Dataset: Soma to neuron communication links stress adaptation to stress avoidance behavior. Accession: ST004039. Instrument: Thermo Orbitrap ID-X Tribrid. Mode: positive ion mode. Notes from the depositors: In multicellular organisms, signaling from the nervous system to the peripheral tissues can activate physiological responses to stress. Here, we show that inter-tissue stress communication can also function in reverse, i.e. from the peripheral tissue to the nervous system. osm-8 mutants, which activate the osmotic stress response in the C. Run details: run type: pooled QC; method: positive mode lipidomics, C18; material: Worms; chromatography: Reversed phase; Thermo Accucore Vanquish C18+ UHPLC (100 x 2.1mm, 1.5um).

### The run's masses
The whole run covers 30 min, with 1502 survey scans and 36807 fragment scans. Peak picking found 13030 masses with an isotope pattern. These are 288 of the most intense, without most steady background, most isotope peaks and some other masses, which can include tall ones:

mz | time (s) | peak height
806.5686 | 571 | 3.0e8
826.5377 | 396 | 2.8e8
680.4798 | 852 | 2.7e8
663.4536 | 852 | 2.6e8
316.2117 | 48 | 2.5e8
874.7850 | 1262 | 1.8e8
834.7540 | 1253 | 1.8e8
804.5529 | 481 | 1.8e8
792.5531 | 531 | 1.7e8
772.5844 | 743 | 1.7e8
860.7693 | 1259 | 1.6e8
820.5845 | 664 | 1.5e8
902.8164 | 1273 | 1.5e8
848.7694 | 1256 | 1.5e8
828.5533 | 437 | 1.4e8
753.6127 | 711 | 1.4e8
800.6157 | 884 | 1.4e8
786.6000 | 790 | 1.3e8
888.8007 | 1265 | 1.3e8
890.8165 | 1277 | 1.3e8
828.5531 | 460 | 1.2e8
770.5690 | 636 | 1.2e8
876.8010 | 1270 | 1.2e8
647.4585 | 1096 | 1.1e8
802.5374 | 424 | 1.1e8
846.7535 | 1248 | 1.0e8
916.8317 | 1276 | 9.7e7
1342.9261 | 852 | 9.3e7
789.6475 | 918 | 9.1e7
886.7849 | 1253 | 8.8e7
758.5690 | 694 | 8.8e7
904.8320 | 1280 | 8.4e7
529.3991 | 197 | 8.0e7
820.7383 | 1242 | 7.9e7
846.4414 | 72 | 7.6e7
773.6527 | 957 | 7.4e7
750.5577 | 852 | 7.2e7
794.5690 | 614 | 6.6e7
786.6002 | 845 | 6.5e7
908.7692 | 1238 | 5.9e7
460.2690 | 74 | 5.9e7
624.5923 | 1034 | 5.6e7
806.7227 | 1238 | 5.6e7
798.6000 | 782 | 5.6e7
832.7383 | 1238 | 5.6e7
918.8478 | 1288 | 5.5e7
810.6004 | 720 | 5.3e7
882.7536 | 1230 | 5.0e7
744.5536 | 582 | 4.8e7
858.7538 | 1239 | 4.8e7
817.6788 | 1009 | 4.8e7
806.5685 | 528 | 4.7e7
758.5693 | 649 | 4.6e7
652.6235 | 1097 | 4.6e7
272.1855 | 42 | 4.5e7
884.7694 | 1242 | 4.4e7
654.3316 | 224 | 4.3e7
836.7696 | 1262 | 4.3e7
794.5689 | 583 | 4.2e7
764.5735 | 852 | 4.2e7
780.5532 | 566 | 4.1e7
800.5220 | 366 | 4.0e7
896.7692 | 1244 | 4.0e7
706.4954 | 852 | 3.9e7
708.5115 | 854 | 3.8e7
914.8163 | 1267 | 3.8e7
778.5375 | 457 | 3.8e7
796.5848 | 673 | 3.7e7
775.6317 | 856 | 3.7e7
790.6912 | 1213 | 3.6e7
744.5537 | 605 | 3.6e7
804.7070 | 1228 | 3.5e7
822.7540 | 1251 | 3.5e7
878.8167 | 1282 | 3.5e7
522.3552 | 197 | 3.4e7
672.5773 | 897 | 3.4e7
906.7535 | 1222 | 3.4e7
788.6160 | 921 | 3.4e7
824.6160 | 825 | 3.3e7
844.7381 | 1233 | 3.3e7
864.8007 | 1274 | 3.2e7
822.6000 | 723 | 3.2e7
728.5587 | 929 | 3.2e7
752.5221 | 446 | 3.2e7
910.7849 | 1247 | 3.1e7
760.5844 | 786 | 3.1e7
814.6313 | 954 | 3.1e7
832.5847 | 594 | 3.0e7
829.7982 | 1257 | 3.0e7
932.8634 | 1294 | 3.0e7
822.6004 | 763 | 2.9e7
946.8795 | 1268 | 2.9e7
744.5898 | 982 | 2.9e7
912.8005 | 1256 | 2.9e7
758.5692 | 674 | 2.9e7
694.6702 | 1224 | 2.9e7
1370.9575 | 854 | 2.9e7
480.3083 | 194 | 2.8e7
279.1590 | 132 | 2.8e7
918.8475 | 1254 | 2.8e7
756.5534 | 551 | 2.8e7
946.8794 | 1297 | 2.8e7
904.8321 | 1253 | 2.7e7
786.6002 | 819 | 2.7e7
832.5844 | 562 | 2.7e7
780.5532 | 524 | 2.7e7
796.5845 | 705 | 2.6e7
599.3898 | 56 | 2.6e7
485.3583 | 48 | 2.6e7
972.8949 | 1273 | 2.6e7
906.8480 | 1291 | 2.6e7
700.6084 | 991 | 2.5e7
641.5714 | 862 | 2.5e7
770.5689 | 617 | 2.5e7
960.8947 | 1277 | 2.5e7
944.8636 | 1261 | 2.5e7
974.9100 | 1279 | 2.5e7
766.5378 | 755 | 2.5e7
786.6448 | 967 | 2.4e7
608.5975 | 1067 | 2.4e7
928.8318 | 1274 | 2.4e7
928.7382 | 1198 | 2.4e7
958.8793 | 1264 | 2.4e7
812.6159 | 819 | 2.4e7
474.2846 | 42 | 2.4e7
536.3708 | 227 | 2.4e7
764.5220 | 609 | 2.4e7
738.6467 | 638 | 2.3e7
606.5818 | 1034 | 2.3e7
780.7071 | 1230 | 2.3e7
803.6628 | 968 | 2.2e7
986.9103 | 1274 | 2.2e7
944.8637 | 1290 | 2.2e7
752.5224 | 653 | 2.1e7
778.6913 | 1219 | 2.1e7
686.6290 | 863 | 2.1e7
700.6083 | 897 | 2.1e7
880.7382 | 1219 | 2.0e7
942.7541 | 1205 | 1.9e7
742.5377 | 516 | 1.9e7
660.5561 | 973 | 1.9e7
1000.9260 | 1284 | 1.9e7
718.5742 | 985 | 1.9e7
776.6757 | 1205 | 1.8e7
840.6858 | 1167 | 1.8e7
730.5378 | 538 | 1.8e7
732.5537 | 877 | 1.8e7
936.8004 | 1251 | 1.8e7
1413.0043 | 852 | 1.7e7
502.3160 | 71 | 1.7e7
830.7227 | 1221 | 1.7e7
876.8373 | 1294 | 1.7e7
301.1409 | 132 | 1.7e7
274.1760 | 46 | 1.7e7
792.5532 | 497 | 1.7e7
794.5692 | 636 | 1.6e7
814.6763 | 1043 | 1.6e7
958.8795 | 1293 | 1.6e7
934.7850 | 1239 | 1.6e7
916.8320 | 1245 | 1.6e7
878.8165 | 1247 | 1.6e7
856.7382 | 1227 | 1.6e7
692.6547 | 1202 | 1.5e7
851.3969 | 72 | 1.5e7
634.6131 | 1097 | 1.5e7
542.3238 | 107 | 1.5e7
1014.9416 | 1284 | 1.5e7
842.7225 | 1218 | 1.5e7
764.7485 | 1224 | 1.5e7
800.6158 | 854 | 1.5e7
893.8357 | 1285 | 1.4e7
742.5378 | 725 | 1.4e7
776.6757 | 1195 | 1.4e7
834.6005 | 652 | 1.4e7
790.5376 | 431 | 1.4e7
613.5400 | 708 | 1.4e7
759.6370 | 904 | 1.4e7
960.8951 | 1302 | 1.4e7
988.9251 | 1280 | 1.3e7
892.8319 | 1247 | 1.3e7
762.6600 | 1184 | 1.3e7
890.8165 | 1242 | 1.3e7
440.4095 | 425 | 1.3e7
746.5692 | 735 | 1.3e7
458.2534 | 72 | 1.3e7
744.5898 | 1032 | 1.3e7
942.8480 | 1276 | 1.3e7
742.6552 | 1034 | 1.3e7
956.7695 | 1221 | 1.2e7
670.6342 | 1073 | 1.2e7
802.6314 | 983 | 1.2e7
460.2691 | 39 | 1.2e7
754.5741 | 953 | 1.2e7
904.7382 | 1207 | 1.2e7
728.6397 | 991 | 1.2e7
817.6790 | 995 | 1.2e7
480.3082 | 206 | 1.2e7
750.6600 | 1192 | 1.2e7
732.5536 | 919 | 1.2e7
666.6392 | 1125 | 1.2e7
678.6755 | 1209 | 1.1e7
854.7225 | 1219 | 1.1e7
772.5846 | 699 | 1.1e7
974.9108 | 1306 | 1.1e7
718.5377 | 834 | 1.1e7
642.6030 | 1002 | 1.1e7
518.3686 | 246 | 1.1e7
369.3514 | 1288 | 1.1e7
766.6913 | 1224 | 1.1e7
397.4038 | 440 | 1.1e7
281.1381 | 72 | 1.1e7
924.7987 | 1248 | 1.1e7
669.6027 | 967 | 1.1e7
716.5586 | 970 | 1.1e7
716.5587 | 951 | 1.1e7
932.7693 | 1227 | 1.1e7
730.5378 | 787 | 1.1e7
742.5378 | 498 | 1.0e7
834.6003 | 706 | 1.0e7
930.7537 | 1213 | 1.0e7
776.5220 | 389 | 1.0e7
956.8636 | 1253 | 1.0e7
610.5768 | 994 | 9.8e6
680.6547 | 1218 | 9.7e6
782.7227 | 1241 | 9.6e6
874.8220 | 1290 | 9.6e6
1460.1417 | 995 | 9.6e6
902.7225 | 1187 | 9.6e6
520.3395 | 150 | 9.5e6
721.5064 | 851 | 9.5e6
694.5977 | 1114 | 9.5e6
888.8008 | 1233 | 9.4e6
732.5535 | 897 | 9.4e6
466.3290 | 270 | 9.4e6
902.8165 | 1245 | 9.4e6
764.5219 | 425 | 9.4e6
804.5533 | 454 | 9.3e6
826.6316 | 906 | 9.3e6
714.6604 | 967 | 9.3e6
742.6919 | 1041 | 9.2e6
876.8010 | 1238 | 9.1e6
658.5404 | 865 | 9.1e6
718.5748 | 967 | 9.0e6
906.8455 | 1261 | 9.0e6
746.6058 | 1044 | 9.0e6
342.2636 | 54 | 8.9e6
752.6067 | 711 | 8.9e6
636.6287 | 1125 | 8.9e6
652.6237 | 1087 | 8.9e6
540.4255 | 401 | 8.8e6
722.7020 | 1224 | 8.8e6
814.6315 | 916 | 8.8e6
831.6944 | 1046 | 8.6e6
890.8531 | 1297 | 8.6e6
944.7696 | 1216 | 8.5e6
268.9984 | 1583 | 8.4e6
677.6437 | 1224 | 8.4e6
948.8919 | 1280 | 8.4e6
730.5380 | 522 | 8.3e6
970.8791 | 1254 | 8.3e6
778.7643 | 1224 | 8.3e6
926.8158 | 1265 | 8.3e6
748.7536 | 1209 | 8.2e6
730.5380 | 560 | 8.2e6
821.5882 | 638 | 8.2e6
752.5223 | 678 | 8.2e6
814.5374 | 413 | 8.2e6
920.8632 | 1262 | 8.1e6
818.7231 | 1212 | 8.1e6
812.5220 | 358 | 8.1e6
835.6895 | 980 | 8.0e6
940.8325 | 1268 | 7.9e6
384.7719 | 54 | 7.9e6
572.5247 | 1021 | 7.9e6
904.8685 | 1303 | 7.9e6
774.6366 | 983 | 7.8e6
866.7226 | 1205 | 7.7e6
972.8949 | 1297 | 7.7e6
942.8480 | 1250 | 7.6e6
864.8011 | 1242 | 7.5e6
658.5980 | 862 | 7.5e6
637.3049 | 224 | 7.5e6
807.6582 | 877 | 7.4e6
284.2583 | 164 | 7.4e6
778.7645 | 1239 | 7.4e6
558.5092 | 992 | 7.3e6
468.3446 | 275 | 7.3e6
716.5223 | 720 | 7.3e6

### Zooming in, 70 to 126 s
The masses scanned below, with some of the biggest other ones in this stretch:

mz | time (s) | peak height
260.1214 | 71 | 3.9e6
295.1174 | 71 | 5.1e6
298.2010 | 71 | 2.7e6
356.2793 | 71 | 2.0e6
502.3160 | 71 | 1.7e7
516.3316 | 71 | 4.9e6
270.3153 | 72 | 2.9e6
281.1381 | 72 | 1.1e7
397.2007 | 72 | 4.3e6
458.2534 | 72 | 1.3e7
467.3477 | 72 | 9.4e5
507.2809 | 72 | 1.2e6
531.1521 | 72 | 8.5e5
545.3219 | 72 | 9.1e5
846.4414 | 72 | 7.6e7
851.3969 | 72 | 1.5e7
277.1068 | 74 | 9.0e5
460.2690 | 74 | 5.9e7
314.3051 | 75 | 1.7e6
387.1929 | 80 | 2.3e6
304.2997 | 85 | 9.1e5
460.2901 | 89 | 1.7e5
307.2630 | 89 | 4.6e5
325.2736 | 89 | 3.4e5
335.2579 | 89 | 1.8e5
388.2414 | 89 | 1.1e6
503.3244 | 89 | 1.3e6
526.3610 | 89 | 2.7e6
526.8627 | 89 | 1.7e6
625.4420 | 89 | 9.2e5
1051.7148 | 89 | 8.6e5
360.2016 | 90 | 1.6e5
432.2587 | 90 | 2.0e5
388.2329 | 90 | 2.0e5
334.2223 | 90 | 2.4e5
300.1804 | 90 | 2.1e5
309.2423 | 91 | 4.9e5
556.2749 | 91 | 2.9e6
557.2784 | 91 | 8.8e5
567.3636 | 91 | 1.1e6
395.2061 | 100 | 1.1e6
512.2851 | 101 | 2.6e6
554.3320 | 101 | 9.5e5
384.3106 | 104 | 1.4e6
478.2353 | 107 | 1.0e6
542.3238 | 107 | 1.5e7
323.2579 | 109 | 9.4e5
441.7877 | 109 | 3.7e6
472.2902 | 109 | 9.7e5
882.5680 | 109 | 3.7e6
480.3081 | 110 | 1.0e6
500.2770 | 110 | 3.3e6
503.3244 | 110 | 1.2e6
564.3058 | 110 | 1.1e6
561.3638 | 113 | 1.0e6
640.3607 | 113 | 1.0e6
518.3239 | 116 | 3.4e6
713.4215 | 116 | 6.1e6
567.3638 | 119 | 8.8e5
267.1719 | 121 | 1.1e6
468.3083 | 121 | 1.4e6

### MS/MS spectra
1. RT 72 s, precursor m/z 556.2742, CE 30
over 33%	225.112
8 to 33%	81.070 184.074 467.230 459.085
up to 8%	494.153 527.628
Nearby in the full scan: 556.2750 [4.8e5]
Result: Ion C27H42NO11+, likely [M+NH4]+ of C27H38O11; structure open. Confidence 0.82.
Fragment ions: 81.070 C6H9+; 225.112 C12H17O4+; 467.230 C27H33NO6+•
Possible structures for C27H38O11 [M+NH4]+ (probability): C=CC(=O)OCC(CC)(COCCC(=O)OCC(CC)(COC(=O)C=C)COC(=O)C=C)COC(=O)C=C: 46%; C=CC(=O)OCCC(=O)OCC(CC)(COCC(CC)(COC(=O)C=C)COC(=O)C=C)COC(=O)C=C (in silico): 4%; other: 50%

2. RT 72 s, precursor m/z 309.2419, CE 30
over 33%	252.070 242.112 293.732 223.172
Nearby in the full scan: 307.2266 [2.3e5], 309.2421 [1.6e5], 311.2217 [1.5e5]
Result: The ion is C19H33O3+. A better scan would help confirm this. Some main peaks are unassigned, so the spectrum may be mixed.

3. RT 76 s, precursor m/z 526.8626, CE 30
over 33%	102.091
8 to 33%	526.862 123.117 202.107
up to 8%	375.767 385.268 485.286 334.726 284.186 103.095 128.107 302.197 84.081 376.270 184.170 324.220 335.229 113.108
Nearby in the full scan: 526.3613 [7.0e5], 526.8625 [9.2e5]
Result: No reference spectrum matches. No confident formula. Fragments with one fitting formula: 123.117 C9H15+, 102.091 C5H12NO+.

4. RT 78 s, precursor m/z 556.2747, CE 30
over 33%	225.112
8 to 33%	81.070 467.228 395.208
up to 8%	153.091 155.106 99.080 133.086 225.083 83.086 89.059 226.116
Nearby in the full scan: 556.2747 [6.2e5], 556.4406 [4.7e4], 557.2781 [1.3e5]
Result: Best ion formula, uncertain: C27H42NO11+. Confidence 0.86.
Fragment ions: 81.070 C6H9+; 99.080 C6H11O+; 133.086 C6H13O3+; 153.091 C9H13O2+; 155.106 C9H15O2+; 225.112 C12H17O4+; 467.228 C24H35O9+

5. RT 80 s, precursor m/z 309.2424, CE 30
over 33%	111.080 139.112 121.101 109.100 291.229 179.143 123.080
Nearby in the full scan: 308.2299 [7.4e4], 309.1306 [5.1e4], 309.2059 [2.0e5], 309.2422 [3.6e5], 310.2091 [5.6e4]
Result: The ion is C19H33O3+. Confidence 0.99.
Fragment ions: 109.100 C8H13+; 111.080 C7H11O+; 121.101 C9H13+; 123.080 C8H11O+; 139.112 C9H15O+; 179.143 C12H19O+
Possible structures for C19H32O3 [M+H]+ (probability): 10-(3,4-dimethyl-5-propylfuran-2-yl)decanoic acid, CCCc1oc(CCCCCCCCCC(=O)O)c(C)c1C: 11%; 11-(5-ethyl-3,4-dimethylfuran-2-yl)undecanoic acid, CCc1oc(CCCCCCCCCCC(=O)O)c(C)c1C: 4%; 3-Methyl-5-propyl-2-furanundecanoic acid, CCCc1cc(C)c(CCCCCCCCCCC(=O)O)o1: 3%; other: 82%

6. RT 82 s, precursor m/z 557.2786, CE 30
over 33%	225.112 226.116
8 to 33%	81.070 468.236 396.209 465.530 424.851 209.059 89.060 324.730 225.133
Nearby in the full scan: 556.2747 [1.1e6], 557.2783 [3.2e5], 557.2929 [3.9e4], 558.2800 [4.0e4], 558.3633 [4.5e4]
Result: Ion C27H42NO11+, likely [M+NH4]+ of C27H38O11; structure open. The selected precursor is its M+1 isotope peak. Confidence 0.80.

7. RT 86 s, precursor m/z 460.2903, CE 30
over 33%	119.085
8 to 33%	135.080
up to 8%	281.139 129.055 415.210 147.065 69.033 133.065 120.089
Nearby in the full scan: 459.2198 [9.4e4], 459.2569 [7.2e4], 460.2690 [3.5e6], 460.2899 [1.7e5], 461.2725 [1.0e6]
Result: Best ion formula, uncertain: C23H42NO8+. The call may need more than this one scan. Confidence 0.51. The spectrum may be mixed.
Fragment ions: 119.085 C9H11+; 129.055 C6H9O3+; 135.080 C9H11O+

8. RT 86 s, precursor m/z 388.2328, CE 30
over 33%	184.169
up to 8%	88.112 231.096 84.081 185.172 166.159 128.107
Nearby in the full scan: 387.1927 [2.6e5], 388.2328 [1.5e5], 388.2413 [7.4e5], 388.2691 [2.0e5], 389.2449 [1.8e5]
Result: Best ion formula, uncertain: C19H34NO7+. A better scan would help confirm this. Confidence 0.84. The spectrum may be mixed.
Fragment ions: 84.081 C5H10N+; 88.112 C5H14N+; 184.169 C11H22NO+

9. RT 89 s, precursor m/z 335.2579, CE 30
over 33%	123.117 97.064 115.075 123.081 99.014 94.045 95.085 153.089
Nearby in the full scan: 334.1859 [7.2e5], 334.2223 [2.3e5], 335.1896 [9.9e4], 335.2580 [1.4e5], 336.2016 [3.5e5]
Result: Best ion formula, uncertain: C21H35O3+. Confidence 0.76. The spectrum may be mixed.
Fragment ions: 95.085 C7H11+; 97.064 C6H9O+; 115.075 C6H11O2+; 123.081 C8H11O+; 123.117 C9H15+

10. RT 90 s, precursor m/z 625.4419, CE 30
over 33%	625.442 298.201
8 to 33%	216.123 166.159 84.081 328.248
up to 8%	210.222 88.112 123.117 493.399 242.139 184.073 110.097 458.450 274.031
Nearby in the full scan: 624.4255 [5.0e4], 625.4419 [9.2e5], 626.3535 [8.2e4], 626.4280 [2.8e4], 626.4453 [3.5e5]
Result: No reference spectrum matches. No confident formula. Fragments with one fitting formula: 166.159 C11H20N+, 123.117 C9H15+, 88.112 C5H14N+, 84.081 C5H10N+. Possible markers: 84.081 (lysine or pipecolate immonium).

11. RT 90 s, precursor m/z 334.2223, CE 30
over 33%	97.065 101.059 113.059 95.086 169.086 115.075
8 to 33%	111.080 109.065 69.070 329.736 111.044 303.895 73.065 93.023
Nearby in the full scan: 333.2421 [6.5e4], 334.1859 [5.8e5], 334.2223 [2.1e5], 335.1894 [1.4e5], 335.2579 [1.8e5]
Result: Ion C16H32NO6+, likely [M+NH4]+ of C16H28O6; structure open. Confidence 0.72. The spectrum may be mixed.
Fragment ions: 69.070 C5H9+; 73.065 C4H9O+; 95.086 C7H11+; 97.065 C6H9O+; 101.059 C5H9O2+; 109.065 C7H9O+; 111.044 C6H7O2+; 111.080 C7H11O+; 113.059 C6H9O2+; 115.075 C6H11O2+; 169.086 C9H13O3+

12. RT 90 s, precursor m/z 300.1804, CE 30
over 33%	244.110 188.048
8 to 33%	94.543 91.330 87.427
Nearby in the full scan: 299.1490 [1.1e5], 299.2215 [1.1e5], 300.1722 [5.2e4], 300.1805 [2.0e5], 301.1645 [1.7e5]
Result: Best ion formula, uncertain: C15H26NO5+. A better scan would help confirm this. Some main peaks are unassigned, so the spectrum may be mixed. The spectrum may be mixed.

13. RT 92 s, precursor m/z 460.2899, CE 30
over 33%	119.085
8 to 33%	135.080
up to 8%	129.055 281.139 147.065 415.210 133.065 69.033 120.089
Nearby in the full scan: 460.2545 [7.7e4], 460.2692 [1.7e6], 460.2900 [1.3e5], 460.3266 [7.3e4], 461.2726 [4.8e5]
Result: Best ion formula, uncertain: C23H42NO8+. The call may need more than this one scan. Confidence 0.50. The spectrum may be mixed.
Fragment ions: 119.085 C9H11+; 129.055 C6H9O3+; 135.080 C9H11O+; 147.065 C6H11O4+

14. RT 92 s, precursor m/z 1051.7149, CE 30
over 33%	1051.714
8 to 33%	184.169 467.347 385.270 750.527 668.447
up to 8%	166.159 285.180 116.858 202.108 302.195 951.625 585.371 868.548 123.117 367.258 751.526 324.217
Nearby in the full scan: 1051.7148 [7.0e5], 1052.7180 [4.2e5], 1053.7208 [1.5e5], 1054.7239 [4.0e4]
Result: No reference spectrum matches. No confident formula. Fragments with one fitting formula: 166.159 C11H20N+, 123.117 C9H15+.

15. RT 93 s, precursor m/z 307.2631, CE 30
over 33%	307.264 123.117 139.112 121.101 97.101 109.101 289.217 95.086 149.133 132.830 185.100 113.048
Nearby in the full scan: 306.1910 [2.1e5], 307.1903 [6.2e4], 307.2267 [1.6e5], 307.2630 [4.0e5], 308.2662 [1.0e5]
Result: The ion is C20H35O2+. Confidence 0.97.
Fragment ions: 95.086 C7H11+; 97.101 C7H13+; 109.101 C8H13+; 121.101 C9H13+; 123.117 C9H15+; 139.112 C9H15O+; 149.133 C11H17+; 307.264 C20H35O2+ (precursor)
Possible structures for C20H34O2 [M+H]+ (probability): Incensole, CC1=CCC2(C(C)C)CCC(C)(O2)C(O)CCC(C)=CCC1: 20%; Crinitol, CC(C)=CCCC(C)=CC(O)CC(C)=CCCC(C)=CCO: 6%; other: 74%

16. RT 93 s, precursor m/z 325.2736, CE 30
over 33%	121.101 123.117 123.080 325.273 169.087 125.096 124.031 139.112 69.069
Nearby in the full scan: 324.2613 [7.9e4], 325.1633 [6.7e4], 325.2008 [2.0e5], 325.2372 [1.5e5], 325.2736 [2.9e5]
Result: Best ion formula, uncertain: C20H37O3+. Confidence 0.71. The spectrum may be mixed.
Fragment ions: 69.069 C5H9+; 121.101 C9H13+; 123.080 C8H11O+; 123.117 C9H15+; 125.096 C8H13O+; 139.112 C9H15O+; 325.273 C20H37O3+ (precursor)
Possible structures for C20H36O3 [M+H]+ (probability): 3,7,11,15-tetramethylhexadeca-2,10,14-triene-1,7,12-triol, CC(C)=CCC(O)C(C)=CCCC(C)(O)CCCC(C)=CCO: 16%; 3,7,11,15-tetramethylhexadeca-2,11,14-triene-1,7,10-triol, CC(C)=CCC=C(C)C(O)CCC(C)(O)CCCC(C)=CCO: 7%; CCC1(C)CCC2(O1)C(C)(O)CCC1C(C)(C)CCC(O)C12C: 5%; COC1C(OC(C)C)CCC2(CO2)C1C(C)(C)CCC=C(C)C: 5%; other: 67%

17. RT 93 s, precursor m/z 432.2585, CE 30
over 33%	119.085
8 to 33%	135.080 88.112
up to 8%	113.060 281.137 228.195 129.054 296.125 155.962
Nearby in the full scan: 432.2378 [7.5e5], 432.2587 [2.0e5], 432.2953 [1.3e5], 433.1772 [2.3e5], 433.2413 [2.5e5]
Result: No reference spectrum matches. No confident formula. Fragments with one fitting formula: 135.080 C9H11O+, 119.085 C9H11+, 88.112 C5H14N+. The spectrum may be mixed.

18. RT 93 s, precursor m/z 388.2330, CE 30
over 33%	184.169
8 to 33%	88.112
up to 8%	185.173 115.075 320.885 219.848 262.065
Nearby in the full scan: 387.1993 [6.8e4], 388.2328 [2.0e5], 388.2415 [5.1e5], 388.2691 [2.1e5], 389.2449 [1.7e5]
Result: Best ion formula, uncertain: C19H34NO7+. A better scan would help confirm this. Confidence 0.84. The spectrum may be mixed.
Fragment ions: 88.112 C5H14N+; 115.075 C6H11O2+; 184.169 C11H22NO+

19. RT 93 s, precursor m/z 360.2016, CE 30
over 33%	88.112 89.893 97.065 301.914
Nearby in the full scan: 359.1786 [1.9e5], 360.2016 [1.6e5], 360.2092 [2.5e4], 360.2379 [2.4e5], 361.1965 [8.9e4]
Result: Best ion formula, uncertain: C17H30NO7+. A better scan would help confirm this. Confidence 0.88. The spectrum may be mixed.
Fragment ions: 88.112 C5H14N+; 97.065 C6H9O+

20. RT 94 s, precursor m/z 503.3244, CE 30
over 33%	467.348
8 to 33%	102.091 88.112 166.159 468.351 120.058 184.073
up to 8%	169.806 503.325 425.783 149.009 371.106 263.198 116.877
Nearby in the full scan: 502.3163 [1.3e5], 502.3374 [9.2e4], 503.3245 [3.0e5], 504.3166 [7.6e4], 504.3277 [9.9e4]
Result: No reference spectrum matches. Tentative formulas, best first: C26H48ClN2O5+ 0.08. Losses from the precursor: HCl to 467.348. Fragments with one fitting formula: 102.091 C5H12NO+, 88.112 C5H14N+.

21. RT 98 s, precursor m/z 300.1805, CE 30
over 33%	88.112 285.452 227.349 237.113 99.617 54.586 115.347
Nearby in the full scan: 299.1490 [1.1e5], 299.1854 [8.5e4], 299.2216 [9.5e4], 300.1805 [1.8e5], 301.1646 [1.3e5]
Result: Best ion formula, uncertain: C15H26NO5+. A better scan would help confirm this. Some main peaks are unassigned, so the spectrum may be mixed.

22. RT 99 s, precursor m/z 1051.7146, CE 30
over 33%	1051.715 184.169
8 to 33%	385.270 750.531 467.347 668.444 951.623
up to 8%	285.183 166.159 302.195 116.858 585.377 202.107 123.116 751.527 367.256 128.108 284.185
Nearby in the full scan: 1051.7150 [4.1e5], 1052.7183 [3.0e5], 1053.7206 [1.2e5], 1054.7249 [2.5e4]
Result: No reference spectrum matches. No confident formula. Fragments with one fitting formula: 166.159 C11H20N+, 123.116 C9H15+.

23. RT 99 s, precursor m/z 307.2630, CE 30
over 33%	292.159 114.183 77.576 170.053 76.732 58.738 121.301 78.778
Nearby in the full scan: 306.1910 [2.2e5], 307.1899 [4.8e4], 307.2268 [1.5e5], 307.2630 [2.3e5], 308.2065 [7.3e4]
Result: The ion is C20H35O2+. A better scan would help confirm this. Some main peaks are unassigned, so the spectrum may be mixed. The spectrum may be mixed.

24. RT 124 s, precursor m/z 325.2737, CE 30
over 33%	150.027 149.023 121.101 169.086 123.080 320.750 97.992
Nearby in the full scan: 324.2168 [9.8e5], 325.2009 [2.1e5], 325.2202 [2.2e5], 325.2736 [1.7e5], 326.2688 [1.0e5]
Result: Best ion formula, uncertain: C20H37O3+. A better scan would help confirm this. The spectrum may be mixed.

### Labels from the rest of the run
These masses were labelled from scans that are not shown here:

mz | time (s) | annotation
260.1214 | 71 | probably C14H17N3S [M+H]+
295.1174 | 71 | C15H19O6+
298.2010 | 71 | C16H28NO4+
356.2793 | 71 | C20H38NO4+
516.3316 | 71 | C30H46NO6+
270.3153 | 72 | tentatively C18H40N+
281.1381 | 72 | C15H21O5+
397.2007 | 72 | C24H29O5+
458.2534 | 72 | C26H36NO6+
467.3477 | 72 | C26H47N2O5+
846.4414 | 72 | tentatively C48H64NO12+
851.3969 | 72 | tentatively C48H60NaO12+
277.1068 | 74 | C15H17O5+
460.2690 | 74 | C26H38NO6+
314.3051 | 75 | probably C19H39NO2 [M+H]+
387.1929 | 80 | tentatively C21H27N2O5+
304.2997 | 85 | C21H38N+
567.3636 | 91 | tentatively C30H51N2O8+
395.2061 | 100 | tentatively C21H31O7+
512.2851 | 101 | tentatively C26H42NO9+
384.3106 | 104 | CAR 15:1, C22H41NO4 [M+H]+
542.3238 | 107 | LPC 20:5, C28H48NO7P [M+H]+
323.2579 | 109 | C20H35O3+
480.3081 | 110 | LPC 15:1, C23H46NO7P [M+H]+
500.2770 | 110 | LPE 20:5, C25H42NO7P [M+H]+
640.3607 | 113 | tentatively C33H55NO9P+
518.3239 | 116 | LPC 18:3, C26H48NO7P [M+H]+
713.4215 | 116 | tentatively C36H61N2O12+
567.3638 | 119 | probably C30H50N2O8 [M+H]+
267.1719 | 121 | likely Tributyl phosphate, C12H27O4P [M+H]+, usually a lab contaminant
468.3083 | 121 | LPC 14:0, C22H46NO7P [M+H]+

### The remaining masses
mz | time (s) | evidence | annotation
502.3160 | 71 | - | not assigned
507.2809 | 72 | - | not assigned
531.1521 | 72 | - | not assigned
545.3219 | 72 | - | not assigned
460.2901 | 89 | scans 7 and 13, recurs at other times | tentatively C23H42NO8+ (the spectrum may be mixed) (perhaps background, or a peak's tail)
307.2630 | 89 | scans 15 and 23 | C20H35O2+
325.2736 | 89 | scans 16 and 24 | tentatively C20H37O3+ (the spectrum may be mixed)
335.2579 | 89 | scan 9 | tentatively C21H35O3+ (the spectrum may be mixed)
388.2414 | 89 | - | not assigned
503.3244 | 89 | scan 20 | not assigned
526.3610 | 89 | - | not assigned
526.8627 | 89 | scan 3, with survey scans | probably an isotope peak of 526.3610
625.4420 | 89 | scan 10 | not assigned
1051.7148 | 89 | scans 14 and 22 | not assigned
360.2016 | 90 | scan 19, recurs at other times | tentatively C17H30NO7+ (the spectrum may be mixed) (perhaps background, or a peak's tail)
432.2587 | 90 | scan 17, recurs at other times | not assigned (perhaps background, or a peak's tail)
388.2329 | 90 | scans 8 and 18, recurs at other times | tentatively C19H34NO7+ (the spectrum may be mixed) (perhaps background, or a peak's tail)
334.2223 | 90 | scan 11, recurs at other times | probably C16H28O6 [M+NH4]+ (the spectrum may be mixed) (perhaps background, or a peak's tail)
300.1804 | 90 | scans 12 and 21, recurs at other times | tentatively C15H26NO5+ (the spectrum may be mixed) (perhaps background, or a peak's tail)
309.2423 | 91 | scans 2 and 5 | probably C19H33O3+ (the spectrum may be mixed)
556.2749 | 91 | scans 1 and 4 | probably C27H38O11 [M+NH4]+
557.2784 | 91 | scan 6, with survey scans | probably an isotope peak of 556.2749
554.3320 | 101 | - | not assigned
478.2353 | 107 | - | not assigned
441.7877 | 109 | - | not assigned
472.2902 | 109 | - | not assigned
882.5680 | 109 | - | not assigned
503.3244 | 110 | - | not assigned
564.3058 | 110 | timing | probably [M+Na]+ of the molecule that gives 542.3238 (LPC 20:5)
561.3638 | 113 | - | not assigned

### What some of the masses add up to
- At 107 s, 2 masses probably come from one molecule, LPC 20:5 (C28H48NO7P): 542.3238 [M+H]+ and 564.3058 [M+Na]+.